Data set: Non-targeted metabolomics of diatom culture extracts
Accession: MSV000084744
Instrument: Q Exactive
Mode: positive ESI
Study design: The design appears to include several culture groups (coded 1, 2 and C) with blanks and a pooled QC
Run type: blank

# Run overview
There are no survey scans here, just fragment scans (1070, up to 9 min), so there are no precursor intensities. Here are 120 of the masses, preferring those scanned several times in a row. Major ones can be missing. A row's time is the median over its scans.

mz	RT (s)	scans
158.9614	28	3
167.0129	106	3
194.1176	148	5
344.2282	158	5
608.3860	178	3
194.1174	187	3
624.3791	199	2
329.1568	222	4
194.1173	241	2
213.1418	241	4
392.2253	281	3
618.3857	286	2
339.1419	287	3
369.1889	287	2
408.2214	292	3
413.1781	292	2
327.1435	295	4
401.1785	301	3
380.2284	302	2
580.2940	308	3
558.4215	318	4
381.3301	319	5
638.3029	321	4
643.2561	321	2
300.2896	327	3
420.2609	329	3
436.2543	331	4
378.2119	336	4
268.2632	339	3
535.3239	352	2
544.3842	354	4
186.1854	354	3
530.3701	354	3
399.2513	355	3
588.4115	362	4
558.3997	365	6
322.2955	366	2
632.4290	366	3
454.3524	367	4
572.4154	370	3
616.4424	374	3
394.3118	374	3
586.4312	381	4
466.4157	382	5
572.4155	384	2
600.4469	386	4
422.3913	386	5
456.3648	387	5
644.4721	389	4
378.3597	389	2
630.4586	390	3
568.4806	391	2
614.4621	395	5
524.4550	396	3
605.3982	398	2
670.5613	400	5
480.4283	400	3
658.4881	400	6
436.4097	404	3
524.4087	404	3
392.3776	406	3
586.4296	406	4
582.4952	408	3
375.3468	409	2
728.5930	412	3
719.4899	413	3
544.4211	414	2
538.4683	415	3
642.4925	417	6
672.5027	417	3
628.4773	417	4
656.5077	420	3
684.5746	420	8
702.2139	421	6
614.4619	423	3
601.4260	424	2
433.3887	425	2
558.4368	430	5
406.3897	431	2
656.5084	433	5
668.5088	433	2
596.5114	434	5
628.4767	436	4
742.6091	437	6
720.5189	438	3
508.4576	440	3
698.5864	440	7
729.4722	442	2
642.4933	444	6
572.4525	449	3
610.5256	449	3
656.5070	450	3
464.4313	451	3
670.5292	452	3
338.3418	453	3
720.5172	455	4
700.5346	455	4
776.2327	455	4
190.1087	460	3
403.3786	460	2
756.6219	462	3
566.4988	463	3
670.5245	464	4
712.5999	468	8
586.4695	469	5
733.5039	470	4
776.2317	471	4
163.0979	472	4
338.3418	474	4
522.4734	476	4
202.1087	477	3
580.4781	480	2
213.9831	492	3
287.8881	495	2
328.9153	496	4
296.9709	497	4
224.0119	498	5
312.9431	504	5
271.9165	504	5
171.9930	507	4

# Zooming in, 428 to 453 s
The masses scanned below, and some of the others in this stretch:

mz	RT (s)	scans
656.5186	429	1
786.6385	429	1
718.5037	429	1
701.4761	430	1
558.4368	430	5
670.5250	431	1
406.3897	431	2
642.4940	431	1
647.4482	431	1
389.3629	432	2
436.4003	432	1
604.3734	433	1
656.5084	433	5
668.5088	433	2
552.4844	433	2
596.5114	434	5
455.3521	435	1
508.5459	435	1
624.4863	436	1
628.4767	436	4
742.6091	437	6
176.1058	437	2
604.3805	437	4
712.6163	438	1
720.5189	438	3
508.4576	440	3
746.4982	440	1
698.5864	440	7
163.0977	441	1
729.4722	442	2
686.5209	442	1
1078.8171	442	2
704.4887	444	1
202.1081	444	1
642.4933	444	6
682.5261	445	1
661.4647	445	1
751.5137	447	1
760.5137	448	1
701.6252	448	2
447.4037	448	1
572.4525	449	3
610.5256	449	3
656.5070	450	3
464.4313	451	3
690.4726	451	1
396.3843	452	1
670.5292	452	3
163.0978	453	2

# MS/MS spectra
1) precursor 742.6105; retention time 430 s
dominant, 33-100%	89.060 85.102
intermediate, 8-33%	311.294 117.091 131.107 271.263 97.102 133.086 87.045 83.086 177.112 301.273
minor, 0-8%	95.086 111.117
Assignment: Small ions: 111.117 C8H15+, 97.102 C7H13+, 95.086 C7H11+, 89.060 C4H9O2+, 87.045 C4H7O2+, 85.102 C6H13+, 83.086 C6H11+. Possible markers: 89.060 (polyethylene glycol unit).

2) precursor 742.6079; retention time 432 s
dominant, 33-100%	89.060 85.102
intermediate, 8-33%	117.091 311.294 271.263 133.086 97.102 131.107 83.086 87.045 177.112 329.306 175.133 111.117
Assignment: Likely formula C39H80O11 ([M+NH4]+, ion C39H84NO11+). Class: Organooxygen compounds.
Peaks:
- 83.086 C6H11+
- 85.102 C6H13+
- 87.045 C4H7O2+
- 97.102 C7H13+
- 111.117 C8H15+
- 117.091 C6H13O2+
- 131.107 C7H15O2+
- 175.133 C9H19O3+
- 271.263 C17H35O2+
- 311.294 C20H39O2+
- 329.306 C20H41O3+

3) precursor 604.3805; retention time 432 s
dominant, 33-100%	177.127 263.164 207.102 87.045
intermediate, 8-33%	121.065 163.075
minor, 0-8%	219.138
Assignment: [M+NH4]+ of C34H50O8, probably Cc1cc(CCC(=O)OCCOCCOCCOC(=O)CCc2cc(C)c(O)c(C(C)(C)C)c2)cc(C(C)(C)C)c1O. Class: Benzene and substituted derivatives.
Chance of each structure for C34H50O8 [M+NH4]+:
- Cc1cc(CCC(=O)OCCOCCOCCOC(=O)CCc2cc(C)c(O)c(C(C)(C)C)c2)cc(C(C)(C)C)c1O 84%
- none of these 16%
Peaks:
- 87.045 C4H7O2+
- 121.065 C8H9O+
- 163.075 C10H11O2+
- 177.127 C12H17O+ (*Cc1cc(C)c(O)c(C(C)(C)C)c1)
- 207.102 C12H15O3+
- 219.138 C14H19O2+ (*C(=O)CCc1cc(C)c(O)c(C(C)(C)C)c1)
- 263.164 C16H23O3+ (*CCOC(=O)CCc1cc(C)c(O)c(C(C)(C)C)c1)

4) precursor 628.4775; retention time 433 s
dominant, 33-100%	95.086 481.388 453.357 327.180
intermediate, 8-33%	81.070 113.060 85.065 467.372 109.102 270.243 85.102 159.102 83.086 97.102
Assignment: Ion formula probably C35H66NO8+.
Peaks:
- 81.070 C6H9+
- 83.086 C6H11+
- 85.065 C5H9O+
- 85.102 C6H13+
- 95.086 C7H11+
- 97.102 C7H13+
- 109.102 C8H13+
- 113.060 C6H9O2+
- 159.102 C8H15O3+
- 270.243 C16H32NO2+
- 327.180 C17H27O6+
- 453.357 C27H49O5+
- 467.372 C28H51O5+
- 481.388 C29H53O5+

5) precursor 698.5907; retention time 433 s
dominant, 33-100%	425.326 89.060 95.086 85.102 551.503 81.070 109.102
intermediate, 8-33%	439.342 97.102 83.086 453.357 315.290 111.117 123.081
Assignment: Likely formula C41H76O7 ([M+NH4]+, ion C41H80NO7+). Class: Glycerolipids.
Peaks:
- 81.070 C6H9+
- 83.086 C6H11+
- 85.102 C6H13+
- 95.086 C7H11+
- 97.102 C7H13+
- 109.102 C8H13+
- 111.117 C8H15+
- 123.081 C8H11O+
- 315.290 C19H39O3+
- 425.326 C25H45O5+
- 439.342 C26H47O5+
- 453.357 C27H49O5+
- 551.503 C35H67O4+

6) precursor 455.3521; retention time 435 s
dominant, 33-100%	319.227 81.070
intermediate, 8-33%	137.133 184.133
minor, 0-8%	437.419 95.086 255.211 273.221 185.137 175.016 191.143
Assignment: Ion formula C30H47O3+; adduct and structure open. Class: Prenol lipids.
Peaks:
- 81.070 C6H9+
- 95.086 C7H11+
- 137.133 C10H17+
- 191.143 C13H19O+
- 255.211 C19H27+
- 273.221 C19H29O+
- 319.227 C20H31O3+

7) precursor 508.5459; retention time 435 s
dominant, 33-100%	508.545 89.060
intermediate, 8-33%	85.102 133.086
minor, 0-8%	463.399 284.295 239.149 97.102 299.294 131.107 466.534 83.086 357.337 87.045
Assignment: Small ions: 97.102 C7H13+, 89.060 C4H9O2+, 87.045 C4H7O2+, 85.102 C6H13+, 83.086 C6H11+. Possible markers: 89.060 (polyethylene glycol unit).

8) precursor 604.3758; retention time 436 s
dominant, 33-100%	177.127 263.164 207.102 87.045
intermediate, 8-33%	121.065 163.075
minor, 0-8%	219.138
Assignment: Small ions: 87.045 C4H7O2+. Ranked ion formulas (unconfirmed): C34H55NO6P+, score 0.42.

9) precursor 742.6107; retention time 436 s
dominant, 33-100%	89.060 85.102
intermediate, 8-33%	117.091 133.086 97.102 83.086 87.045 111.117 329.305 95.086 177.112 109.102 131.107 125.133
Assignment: Small ions: 125.133 C9H17+, 111.117 C8H15+, 109.102 C8H13+, 97.102 C7H13+, 95.086 C7H11+, 89.060 C4H9O2+, 87.045 C4H7O2+, 85.102 C6H13+, 83.086 C6H11+. Possible markers: 89.060 (polyethylene glycol unit).

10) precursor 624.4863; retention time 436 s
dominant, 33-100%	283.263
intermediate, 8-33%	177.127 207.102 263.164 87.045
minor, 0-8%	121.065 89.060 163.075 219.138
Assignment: Small ions: 89.060 C4H9O2+, 87.045 C4H7O2+. Ranked ion formulas (unconfirmed): C36H66NO7+, score 0.19.

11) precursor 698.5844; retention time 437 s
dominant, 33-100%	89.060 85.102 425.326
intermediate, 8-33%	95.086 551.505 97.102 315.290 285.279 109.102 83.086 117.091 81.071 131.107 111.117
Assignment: Small ions: 111.117 C8H15+, 109.102 C8H13+, 97.102 C7H13+, 95.086 C7H11+, 89.060 C4H9O2+, 85.102 C6H13+, 83.086 C6H11+, 81.071 C6H9+. Possible markers: 89.060 (polyethylene glycol unit). Ranked ion formulas (unconfirmed): C41H81NO5P+, score 0.37.

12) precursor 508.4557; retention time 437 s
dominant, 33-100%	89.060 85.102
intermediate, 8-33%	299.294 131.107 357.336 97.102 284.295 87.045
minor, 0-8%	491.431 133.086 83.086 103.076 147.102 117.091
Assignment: Likely formula C28H58O6 ([M+NH4]+, ion C28H62NO6+). Class: Organooxygen compounds.
Chance of each structure for C28H58O6 [M+NH4]+:
- CCCCCCCCCCCCCCCCOCC(C)OCC(C)OCCOCCOCCO (in silico) 4%
- 2-[2-[2-[2-(2-octadecoxyethoxy)ethoxy]ethoxy]ethoxy]ethanol, CCCCCCCCCCCCCCCCCCOCCOCCOCCOCCOCCO 4%
- CCCCCCCCCCCCCCCOCC(C)OCC(C)OCC(C)OCCOCCO 4%
- none of these 88%
Peaks:
- 83.086 C6H11+
- 85.102 C6H13+
- 87.045 C4H7O2+
- 97.102 C7H13+
- 103.076 C5H11O2+
- 117.091 C6H13O2+
- 131.107 C7H15O2+
- 147.102 C7H15O3+
- 491.431 C28H59O6+ loss of NH3

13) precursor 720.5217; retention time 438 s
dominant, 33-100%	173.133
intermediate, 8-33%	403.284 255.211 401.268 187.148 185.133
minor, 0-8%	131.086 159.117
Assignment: Likely formula C45H66O6 ([M+NH4]+, ion C45H70NO6+). Class: Prenol lipids.
Chance of each structure for C45H66O6 [M+NH4]+:
- CC(C)C1=CCC2C(=C1)CCC1C(C)(C(=O)OCC(CO)(CO)COC(=O)C3(C)CCCC4(C)c5ccc(C(C)C)cc5CCC34)CCCC21C (in silico) 10%
- none of these 90%
Peaks:
- 131.086 C10H11+
- 159.117 C12H15+
- 173.133 C13H17+
- 185.133 C14H17+
- 187.148 C14H19+
- 255.211 C19H27+
- 401.268 C25H37O4+
- 403.284 C25H39O4+

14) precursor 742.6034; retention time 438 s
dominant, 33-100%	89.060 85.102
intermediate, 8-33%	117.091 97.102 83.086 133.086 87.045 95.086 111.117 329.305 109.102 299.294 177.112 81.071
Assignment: Likely formula C39H80O11 ([M+NH4]+, ion C39H84NO11+). Class: Organooxygen compounds.
Peaks:
- 81.071 C6H9+
- 83.086 C6H11+
- 85.102 C6H13+
- 87.045 C4H7O2+
- 95.086 C7H11+
- 97.102 C7H13+
- 109.102 C8H13+
- 111.117 C8H15+
- 117.091 C6H13O2+
- 299.294 C19H39O2+
- 329.305 C20H41O3+

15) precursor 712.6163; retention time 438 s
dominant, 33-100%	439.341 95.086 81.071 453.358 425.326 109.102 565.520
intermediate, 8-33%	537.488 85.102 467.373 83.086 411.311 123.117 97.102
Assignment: Small ions: 123.117 C9H15+, 109.102 C8H13+, 97.102 C7H13+, 95.086 C7H11+, 85.102 C6H13+, 83.086 C6H11+, 81.071 C6H9+.

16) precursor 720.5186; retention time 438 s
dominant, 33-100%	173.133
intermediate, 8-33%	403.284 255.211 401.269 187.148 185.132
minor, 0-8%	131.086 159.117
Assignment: Likely formula C45H66O6 ([M+NH4]+, ion C45H70NO6+). Class: Prenol lipids.
Chance of each structure for C45H66O6 [M+NH4]+:
- CC(C)C1=CCC2C(=C1)CCC1C(C)(C(=O)OCC(CO)(CO)COC(=O)C3(C)CCCC4(C)c5ccc(C(C)C)cc5CCC34)CCCC21C (in silico) 10%
- none of these 90%
Peaks:
- 131.086 C10H11+
- 159.117 C12H15+
- 173.133 C13H17+
- 185.132 C14H17+
- 187.148 C14H19+
- 255.211 C19H27+
- 401.269 C25H37O4+
- 403.284 C25H39O4+

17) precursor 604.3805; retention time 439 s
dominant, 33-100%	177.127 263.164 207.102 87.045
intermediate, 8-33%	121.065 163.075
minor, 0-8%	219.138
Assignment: [M+NH4]+ of C34H50O8, probably Cc1cc(CCC(=O)OCCOCCOCCOC(=O)CCc2cc(C)c(O)c(C(C)(C)C)c2)cc(C(C)(C)C)c1O. Class: Benzene and substituted derivatives.
Chance of each structure for C34H50O8 [M+NH4]+:
- Cc1cc(CCC(=O)OCCOCCOCCOC(=O)CCc2cc(C)c(O)c(C(C)(C)C)c2)cc(C(C)(C)C)c1O 85%
- none of these 15%
Peaks:
- 87.045 C4H7O2+
- 121.065 C8H9O+
- 163.075 C10H11O2+
- 177.127 C12H17O+ (*Cc1cc(C)c(O)c(C(C)(C)C)c1)
- 207.102 C12H15O3+
- 219.138 C14H19O2+ (*C(=O)CCc1cc(C)c(O)c(C(C)(C)C)c1)
- 263.164 C16H23O3+ (*CCOC(=O)CCc1cc(C)c(O)c(C(C)(C)C)c1)

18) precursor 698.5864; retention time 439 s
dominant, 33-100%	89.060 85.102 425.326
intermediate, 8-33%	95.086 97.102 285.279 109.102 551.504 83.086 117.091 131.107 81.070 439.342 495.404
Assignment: Small ions: 109.102 C8H13+, 97.102 C7H13+, 95.086 C7H11+, 89.060 C4H9O2+, 85.102 C6H13+, 83.086 C6H11+, 81.070 C6H9+. Possible markers: 89.060 (polyethylene glycol unit).

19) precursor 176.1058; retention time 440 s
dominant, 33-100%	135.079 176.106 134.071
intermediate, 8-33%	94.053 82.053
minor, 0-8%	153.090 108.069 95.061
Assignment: Ion formula probably C11H14NO+. This spectrum alone may not be enough to confirm it.

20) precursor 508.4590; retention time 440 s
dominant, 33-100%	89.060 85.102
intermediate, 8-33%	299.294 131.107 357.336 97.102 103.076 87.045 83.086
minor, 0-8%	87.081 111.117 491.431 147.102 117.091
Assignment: Likely formula C28H58O6 ([M+NH4]+, ion C28H62NO6+). Class: Organooxygen compounds.
Chance of each structure for C28H58O6 [M+NH4]+:
- CCCCCCCCCCCCCCCCOCC(C)OCC(C)OCCOCCOCCO (in silico) 4%
- 2-[2-[2-[2-(2-octadecoxyethoxy)ethoxy]ethoxy]ethoxy]ethanol, CCCCCCCCCCCCCCCCCCOCCOCCOCCOCCOCCO 4%
- CCCCCCCCCCCCCCCOCC(C)OCC(C)OCC(C)OCCOCCO 4%
- none of these 88%
Peaks:
- 83.086 C6H11+
- 85.102 C6H13+
- 87.045 C4H7O2+
- 87.081 C5H11O+
- 97.102 C7H13+
- 103.076 C5H11O2+
- 111.117 C8H15+
- 117.091 C6H13O2+
- 131.107 C7H15O2+
- 147.102 C7H15O3+
- 491.431 C28H59O6+ loss of NH3

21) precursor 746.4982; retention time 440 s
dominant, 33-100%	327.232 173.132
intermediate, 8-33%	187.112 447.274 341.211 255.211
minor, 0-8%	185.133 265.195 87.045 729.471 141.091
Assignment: Small ions: 173.132 C13H17+, 87.045 C4H7O2+. Ranked ion formulas (unconfirmed): C39H73NO10P+, score 0.45; C46H68NO7+, score 0.39.

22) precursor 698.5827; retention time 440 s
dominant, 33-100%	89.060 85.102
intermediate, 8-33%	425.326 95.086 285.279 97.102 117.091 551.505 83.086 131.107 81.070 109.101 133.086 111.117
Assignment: Small ions: 111.117 C8H15+, 109.101 C8H13+, 97.102 C7H13+, 95.086 C7H11+, 89.060 C4H9O2+, 85.102 C6H13+, 83.086 C6H11+, 81.070 C6H9+. Possible markers: 89.060 (polyethylene glycol unit).

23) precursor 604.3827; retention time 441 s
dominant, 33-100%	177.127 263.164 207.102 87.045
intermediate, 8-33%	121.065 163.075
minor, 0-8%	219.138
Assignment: [M+NH4]+ of C34H50O8, probably Cc1cc(CCC(=O)OCCOCCOCCOC(=O)CCc2cc(C)c(O)c(C(C)(C)C)c2)cc(C(C)(C)C)c1O. Class: Benzene and substituted derivatives.
Chance of each structure for C34H50O8 [M+NH4]+:
- Cc1cc(CCC(=O)OCCOCCOCCOC(=O)CCc2cc(C)c(O)c(C(C)(C)C)c2)cc(C(C)(C)C)c1O 85%
- none of these 15%
Peaks:
- 87.045 C4H7O2+
- 121.065 C8H9O+
- 163.075 C10H11O2+
- 177.127 C12H17O+ (*Cc1cc(C)c(O)c(C(C)(C)C)c1)
- 207.102 C12H15O3+
- 219.138 C14H19O2+ (*C(=O)CCc1cc(C)c(O)c(C(C)(C)C)c1)
- 263.164 C16H23O3+ (*CCOC(=O)CCc1cc(C)c(O)c(C(C)(C)C)c1)

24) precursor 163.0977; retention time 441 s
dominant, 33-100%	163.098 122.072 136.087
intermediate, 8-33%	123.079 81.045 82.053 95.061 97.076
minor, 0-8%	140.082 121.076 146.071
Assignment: Ion formula C8H11N4+; adduct and structure open.
Peaks:
- 81.045 C4H5N2+ loss of C4H6N2
- 95.061 C5H7N2+ loss of C3H4N2
- 97.076 C5H9N2+ loss of C3H2N2
- 121.076 C7H9N2+ loss of CH2N2
- 122.072 C6H8N3+ loss of C2H3N
- 123.079 C6H9N3+•
- 136.087 C7H10N3+ loss of HCN
- 146.071 C8H8N3+ loss of NH3
- 163.098 C8H11N4+ (precursor)

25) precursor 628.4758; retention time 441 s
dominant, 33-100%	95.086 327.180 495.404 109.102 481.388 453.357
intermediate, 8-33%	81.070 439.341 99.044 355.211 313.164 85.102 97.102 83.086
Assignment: Ion formula probably C35H66NO8+.
Peaks:
- 81.070 C6H9+
- 83.086 C6H11+
- 85.102 C6H13+
- 95.086 C7H11+
- 97.102 C7H13+
- 99.044 C5H7O2+
- 109.102 C8H13+
- 313.164 C16H25O6+
- 327.180 C17H27O6+
- 355.211 C19H31O6+
- 439.341 C26H47O5+
- 453.357 C27H49O5+
- 481.388 C29H53O5+
- 495.404 C30H55O5+

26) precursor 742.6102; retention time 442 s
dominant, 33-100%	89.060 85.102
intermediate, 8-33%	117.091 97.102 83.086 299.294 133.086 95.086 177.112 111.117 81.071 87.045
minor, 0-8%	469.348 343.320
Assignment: Small ions: 111.117 C8H15+, 97.102 C7H13+, 95.086 C7H11+, 89.060 C4H9O2+, 87.045 C4H7O2+, 85.102 C6H13+, 83.086 C6H11+, 81.071 C6H9+. Possible markers: 89.060 (polyethylene glycol unit).

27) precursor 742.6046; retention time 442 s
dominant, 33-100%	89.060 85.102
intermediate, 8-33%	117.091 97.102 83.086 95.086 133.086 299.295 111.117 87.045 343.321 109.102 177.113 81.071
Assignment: Likely formula C39H80O11 ([M+NH4]+, ion C39H84NO11+). Class: Organooxygen compounds.
Peaks:
- 81.071 C6H9+
- 83.086 C6H11+
- 85.102 C6H13+
- 87.045 C4H7O2+
- 95.086 C7H11+
- 97.102 C7H13+
- 109.102 C8H13+
- 111.117 C8H15+
- 117.091 C6H13O2+
- 299.295 C19H39O2+
- 343.321 C21H43O3+

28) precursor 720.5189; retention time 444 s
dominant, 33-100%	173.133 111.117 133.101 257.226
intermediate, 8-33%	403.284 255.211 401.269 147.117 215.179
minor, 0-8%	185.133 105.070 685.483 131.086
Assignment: Likely formula C45H66O6 ([M+NH4]+, ion C45H70NO6+). Class: Prenol lipids.
Chance of each structure for C45H66O6 [M+NH4]+:
- CC(C)C1=CCC2C(=C1)CCC1C(C)(C(=O)OCC(CO)(CO)COC(=O)C3(C)CCCC4(C)c5ccc(C(C)C)cc5CCC34)CCCC21C (in silico) 10%
- none of these 90%
Peaks:
- 105.070 C8H9+
- 111.117 C8H15+
- 131.086 C10H11+
- 133.101 C10H13+
- 147.117 C11H15+
- 173.133 C13H17+
- 185.133 C14H17+
- 215.179 C16H23+
- 255.211 C19H27+
- 257.226 C19H29+
- 401.269 C25H37O4+
- 403.284 C25H39O4+
- 685.483 C45H65O5+ loss of H2O + NH3

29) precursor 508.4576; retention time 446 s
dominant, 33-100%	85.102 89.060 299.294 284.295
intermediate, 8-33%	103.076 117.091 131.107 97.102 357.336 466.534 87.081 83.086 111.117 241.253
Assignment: Likely formula C28H58O6 ([M+NH4]+, ion C28H62NO6+). Class: Organooxygen compounds.
Peaks:
- 83.086 C6H11+
- 85.102 C6H13+
- 87.081 C5H11O+
- 97.102 C7H13+
- 103.076 C5H11O2+
- 111.117 C8H15+
- 117.091 C6H13O2+
- 131.107 C7H15O2+
- 241.253 C16H33O+

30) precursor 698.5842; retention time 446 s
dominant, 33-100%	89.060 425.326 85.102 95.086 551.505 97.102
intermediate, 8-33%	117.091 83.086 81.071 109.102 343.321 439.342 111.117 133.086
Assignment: Small ions: 111.117 C8H15+, 109.102 C8H13+, 97.102 C7H13+, 95.086 C7H11+, 89.060 C4H9O2+, 85.102 C6H13+, 83.086 C6H11+, 81.071 C6H9+. Possible markers: 89.060 (polyethylene glycol unit).

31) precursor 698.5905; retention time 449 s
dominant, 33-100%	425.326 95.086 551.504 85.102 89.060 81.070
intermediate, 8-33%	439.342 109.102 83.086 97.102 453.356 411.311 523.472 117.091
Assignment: Likely formula C41H76O7 ([M+NH4]+, ion C41H80NO7+). Class: Glycerolipids.
Peaks:
- 81.070 C6H9+
- 83.086 C6H11+
- 85.102 C6H13+
- 95.086 C7H11+
- 97.102 C7H13+
- 109.102 C8H13+
- 117.091 C6H13O2+
- 411.311 C24H43O5+
- 425.326 C25H45O5+
- 439.342 C26H47O5+
- 523.472 C33H63O4+
- 551.504 C35H67O4+

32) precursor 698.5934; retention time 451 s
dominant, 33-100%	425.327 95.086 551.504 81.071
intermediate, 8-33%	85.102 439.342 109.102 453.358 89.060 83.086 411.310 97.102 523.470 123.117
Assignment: Likely formula C41H76O7 ([M+NH4]+, ion C41H80NO7+). Class: Glycerolipids.
Peaks:
- 81.071 C6H9+
- 83.086 C6H11+
- 85.102 C6H13+
- 95.086 C7H11+
- 97.102 C7H13+
- 109.102 C8H13+
- 123.117 C9H15+
- 411.310 C24H43O5+
- 425.327 C25H45O5+
- 439.342 C26H47O5+
- 453.358 C27H49O5+
- 551.504 C35H67O4+

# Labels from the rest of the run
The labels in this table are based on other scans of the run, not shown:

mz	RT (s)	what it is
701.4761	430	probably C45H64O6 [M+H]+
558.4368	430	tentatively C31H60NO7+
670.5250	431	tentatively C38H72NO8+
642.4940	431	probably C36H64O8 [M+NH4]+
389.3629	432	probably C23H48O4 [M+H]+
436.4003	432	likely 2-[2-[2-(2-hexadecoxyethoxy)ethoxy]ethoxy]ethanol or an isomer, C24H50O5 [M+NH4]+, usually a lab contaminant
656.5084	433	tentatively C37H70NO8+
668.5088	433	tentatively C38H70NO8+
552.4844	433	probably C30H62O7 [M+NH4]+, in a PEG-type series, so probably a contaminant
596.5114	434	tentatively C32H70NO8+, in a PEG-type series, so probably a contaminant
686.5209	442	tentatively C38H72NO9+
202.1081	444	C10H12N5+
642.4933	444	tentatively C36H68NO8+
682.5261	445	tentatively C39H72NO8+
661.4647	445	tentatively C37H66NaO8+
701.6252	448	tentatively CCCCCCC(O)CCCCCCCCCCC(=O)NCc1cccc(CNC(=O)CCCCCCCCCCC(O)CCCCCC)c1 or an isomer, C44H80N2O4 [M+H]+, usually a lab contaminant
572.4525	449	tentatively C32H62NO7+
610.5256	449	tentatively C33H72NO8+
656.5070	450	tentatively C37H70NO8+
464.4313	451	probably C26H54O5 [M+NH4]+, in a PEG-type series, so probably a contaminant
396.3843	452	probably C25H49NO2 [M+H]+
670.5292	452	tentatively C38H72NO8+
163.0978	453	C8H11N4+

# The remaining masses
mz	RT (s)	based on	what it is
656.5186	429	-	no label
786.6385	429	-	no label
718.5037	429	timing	probably [M+NH4]+ of the molecule that gives 701.4761 (C45H64O6)
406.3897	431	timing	probably [M+NH4]+ of the molecule that gives 389.3629 (C23H48O4)
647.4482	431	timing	probably [M+Na]+ of the molecule that gives 642.4940 (C36H64O8)
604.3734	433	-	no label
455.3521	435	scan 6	C30H47O3+
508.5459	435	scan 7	no label
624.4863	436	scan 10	no label
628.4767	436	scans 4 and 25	tentatively C35H66NO8+
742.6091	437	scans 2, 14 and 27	probably C39H80O11 [M+NH4]+
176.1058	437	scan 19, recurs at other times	tentatively C11H14NO+ (perhaps background, or a peak's tail)
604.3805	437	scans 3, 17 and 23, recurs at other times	likely Cc1cc(CCC(=O)OCCOCCOCCOC(=O)CCc2cc(C)c(O)c(C(C)(C)C)c2)cc(C(C)(C)C)c1O, C34H50O8 [M+NH4]+, usually a lab contaminant (perhaps background, or a peak's tail)
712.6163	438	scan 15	no label
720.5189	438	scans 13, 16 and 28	probably C45H66O6 [M+NH4]+
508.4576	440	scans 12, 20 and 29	probably C28H58O6 [M+NH4]+, in a PEG-type series, so probably a contaminant
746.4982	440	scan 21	no label
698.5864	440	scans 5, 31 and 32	probably C41H76O7 [M+NH4]+
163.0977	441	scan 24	C8H11N4+
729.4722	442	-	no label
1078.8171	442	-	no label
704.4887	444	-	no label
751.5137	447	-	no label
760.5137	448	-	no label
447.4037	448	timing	probably [M+H]+ of the molecule that gives 464.4313 (C26H54O5), in a PEG-type series, so probably a contaminant
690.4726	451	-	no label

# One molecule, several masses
- At 430 s, 2 masses probably come from one molecule, C45H64O6: 701.4761 [M+H]+ and 718.5037 [M+NH4]+.
- At 431 s, 2 masses probably come from one molecule, C36H64O8: 642.4940 [M+NH4]+ and 647.4482 [M+Na]+.
- At 432 s, 2 masses probably come from one molecule, C23H48O4: 389.3629 [M+H]+ and 406.3897 [M+NH4]+.
- At 451 s, 2 masses probably come from one molecule, C26H54O5, in a PEG-type series, so probably a contaminant: 464.4313 [M+NH4]+ and 447.4037 [M+H]+.